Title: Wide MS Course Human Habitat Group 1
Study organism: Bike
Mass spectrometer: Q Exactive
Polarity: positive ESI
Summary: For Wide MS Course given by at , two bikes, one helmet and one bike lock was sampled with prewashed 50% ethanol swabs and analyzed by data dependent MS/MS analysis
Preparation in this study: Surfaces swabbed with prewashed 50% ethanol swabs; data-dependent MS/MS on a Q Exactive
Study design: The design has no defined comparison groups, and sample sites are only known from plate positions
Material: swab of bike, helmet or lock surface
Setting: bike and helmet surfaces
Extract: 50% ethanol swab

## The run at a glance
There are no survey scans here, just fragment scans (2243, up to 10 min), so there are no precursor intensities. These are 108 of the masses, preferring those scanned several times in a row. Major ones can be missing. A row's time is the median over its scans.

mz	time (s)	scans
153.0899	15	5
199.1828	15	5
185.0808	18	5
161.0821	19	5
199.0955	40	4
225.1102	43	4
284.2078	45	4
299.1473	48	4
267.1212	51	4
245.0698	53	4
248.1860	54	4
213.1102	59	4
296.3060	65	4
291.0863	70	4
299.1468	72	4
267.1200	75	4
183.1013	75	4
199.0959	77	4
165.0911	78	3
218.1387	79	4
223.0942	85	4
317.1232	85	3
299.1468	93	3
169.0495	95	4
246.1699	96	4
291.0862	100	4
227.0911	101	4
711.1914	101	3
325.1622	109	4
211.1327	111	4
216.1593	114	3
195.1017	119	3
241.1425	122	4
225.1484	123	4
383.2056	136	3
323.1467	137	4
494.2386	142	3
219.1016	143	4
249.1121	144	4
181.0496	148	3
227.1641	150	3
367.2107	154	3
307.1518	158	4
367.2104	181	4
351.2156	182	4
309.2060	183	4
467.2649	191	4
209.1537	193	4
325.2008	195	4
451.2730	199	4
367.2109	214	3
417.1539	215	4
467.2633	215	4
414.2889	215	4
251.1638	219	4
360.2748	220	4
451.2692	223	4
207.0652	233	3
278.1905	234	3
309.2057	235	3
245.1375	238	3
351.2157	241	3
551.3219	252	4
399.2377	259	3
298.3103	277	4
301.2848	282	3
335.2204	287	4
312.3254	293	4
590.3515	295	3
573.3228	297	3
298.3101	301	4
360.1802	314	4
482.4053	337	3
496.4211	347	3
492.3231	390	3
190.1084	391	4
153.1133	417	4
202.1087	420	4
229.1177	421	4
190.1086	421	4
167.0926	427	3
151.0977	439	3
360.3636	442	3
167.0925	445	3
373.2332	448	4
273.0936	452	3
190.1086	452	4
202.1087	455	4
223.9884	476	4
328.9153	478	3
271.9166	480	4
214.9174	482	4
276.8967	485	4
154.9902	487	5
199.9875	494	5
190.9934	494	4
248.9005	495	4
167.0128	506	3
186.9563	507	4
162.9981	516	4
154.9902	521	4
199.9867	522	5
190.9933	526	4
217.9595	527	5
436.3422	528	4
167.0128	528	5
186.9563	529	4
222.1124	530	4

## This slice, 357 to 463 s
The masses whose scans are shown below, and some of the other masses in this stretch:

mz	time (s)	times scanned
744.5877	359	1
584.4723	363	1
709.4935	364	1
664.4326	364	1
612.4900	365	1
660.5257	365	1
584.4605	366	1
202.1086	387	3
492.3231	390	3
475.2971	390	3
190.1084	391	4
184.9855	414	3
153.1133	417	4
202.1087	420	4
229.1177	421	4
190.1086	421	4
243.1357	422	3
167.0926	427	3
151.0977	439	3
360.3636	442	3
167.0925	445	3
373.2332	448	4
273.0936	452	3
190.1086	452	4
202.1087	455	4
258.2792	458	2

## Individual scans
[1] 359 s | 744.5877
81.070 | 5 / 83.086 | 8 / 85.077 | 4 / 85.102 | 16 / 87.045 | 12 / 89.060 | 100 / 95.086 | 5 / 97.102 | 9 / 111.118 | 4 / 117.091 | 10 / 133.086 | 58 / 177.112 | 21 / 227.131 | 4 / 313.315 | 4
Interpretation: [M+NH4]+ of C38H78O12; a weak lead is CCCCCCCCCCCCCCCCOCCOCCOCCOCCOCCOCCOCCOCCOCCOCCOCCO or something close to it. Estimated probability 0.61. Likely class: Organooxygen compounds.
Annotated peaks: m/z 177.112 C8H17O4+ | m/z 133.086 C6H13O3+ | m/z 117.091 C6H13O2+ | m/z 97.102 C7H13+ | m/z 95.086 C7H11+ | m/z 89.060 C4H9O2+ | m/z 85.102 C6H13+ | m/z 83.086 C6H11+ | m/z 81.070 C6H9+

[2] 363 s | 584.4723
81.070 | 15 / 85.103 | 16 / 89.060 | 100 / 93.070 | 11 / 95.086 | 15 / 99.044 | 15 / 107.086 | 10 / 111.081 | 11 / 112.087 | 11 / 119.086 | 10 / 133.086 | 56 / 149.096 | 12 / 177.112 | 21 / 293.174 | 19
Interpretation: Ion C30H66NO9+, likely [M+NH4]+ of C30H62O9; structure open. Estimated probability 0.75.
Chance of each structure for C30H62O9 [M+NH4]+: CCCCCCCCCCCCCCOCCOCCOCCOCCOCCOCCOCCOCCO (0.44) | CCCCCCCCOCCOCCOCCOCCOCCOCCOCCOCCOCCCCCC (0.04) | not listed (0.52)
Annotated peaks: m/z 293.174 C17H25O4+ | m/z 177.112 C8H17O4+ | m/z 149.096 C10H13O+ | m/z 133.086 C6H13O3+ | m/z 119.086 C9H11+ | m/z 111.081 C7H11O+ | m/z 107.086 C8H11+ | m/z 99.044 C5H7O2+ | m/z 95.086 C7H11+ | m/z 93.070 C7H9+ | m/z 89.060 C4H9O2+ | m/z 81.070 C6H9+

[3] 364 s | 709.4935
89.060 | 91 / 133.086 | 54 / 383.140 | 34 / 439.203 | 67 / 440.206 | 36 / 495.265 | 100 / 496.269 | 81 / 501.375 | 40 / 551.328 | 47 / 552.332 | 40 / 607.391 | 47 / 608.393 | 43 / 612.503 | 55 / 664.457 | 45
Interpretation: Small ions: 133.086 C6H13O3+, 89.060 C4H9O2+. No formula scored well. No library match.

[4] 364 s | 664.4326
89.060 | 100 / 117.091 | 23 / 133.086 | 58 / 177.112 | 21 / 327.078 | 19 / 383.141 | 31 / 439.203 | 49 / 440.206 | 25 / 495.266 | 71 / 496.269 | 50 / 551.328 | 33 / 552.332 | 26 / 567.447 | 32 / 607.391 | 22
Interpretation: Ion C30H66NO12S+, likely [M+NH4]+ of C30H62O12S; structure open.

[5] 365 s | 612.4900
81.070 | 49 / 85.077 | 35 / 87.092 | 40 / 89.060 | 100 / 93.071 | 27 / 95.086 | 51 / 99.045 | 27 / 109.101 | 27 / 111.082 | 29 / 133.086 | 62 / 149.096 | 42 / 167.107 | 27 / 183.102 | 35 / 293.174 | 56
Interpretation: Small ions: 149.096 C10H13O+, 133.086 C6H13O3+, 109.101 C8H13+, 99.045 C5H7O2+, 95.086 C7H11+, 89.060 C4H9O2+, 87.092 C4H11N2+, 85.077 C4H9N2+, 81.070 C6H9+. No formula scored well. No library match.

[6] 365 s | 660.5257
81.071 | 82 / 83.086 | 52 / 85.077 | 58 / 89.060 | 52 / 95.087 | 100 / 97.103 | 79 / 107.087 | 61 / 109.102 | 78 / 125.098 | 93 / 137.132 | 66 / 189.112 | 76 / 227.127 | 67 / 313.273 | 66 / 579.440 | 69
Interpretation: Small ions: 137.132 C10H17+, 109.102 C8H13+, 89.060 C4H9O2+, 85.077 C4H9N2+, 83.086 C6H11+. No formula scored well. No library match.

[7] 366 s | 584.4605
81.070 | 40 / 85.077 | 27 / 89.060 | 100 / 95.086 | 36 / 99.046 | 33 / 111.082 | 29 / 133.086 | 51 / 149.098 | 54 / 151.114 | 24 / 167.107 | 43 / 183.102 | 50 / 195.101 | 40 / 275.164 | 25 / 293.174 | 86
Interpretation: Small ions: 133.086 C6H13O3+, 95.086 C7H11+, 89.060 C4H9O2+, 85.077 C4H9N2+, 81.070 C6H9+. No formula scored well. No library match.

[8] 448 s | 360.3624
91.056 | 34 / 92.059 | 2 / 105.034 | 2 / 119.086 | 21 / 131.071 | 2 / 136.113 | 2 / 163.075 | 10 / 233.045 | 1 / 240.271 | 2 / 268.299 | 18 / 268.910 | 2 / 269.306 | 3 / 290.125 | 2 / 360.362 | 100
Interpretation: Composition C25H46N+; not identified further. A better scan would help confirm this.

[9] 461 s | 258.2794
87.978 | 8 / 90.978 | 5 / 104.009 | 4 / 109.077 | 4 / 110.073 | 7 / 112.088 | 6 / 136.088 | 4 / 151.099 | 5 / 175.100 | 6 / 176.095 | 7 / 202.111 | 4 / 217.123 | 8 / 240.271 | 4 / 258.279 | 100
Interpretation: Likely inorganic or metal-containing ion. A better scan would help confirm this. Estimated probability 0.78.

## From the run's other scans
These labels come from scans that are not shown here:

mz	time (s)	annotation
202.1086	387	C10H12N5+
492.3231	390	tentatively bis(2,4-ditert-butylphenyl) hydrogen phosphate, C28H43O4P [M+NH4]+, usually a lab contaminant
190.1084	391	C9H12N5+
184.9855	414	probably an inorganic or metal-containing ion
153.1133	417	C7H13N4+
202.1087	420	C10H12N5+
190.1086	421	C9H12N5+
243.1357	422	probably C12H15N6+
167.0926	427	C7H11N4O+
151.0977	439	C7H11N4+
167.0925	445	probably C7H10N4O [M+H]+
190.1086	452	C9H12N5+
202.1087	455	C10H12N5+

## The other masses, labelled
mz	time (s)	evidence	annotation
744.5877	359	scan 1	tentatively CCCCCCCCCCCCCCCCOCCOCCOCCOCCOCCOCCOCCOCCOCCOCCOCCO or an isomer, C38H78O12 [M+NH4]+, usually a lab contaminant
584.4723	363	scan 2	probably C30H62O9 [M+NH4]+, in a PEG-type series, so probably a contaminant
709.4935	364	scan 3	unassigned
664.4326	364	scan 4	probably C30H62O12S [M+NH4]+
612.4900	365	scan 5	unassigned
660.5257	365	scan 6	unassigned
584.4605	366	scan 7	unassigned
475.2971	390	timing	probably [M+H]+ of the molecule that gives 492.3231 (C28H43O4P), usually a lab contaminant
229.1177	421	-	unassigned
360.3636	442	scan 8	probably C25H46N+
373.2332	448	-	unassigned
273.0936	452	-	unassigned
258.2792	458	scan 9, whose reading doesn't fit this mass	unassigned

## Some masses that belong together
- At 390 s, 2 masses probably come from one molecule, tentatively bis(2,4-ditert-butylphenyl) hydrogen phosphate (C28H43O4P), usually a lab contaminant: 492.3231 [M+NH4]+ and 475.2971 [M+H]+.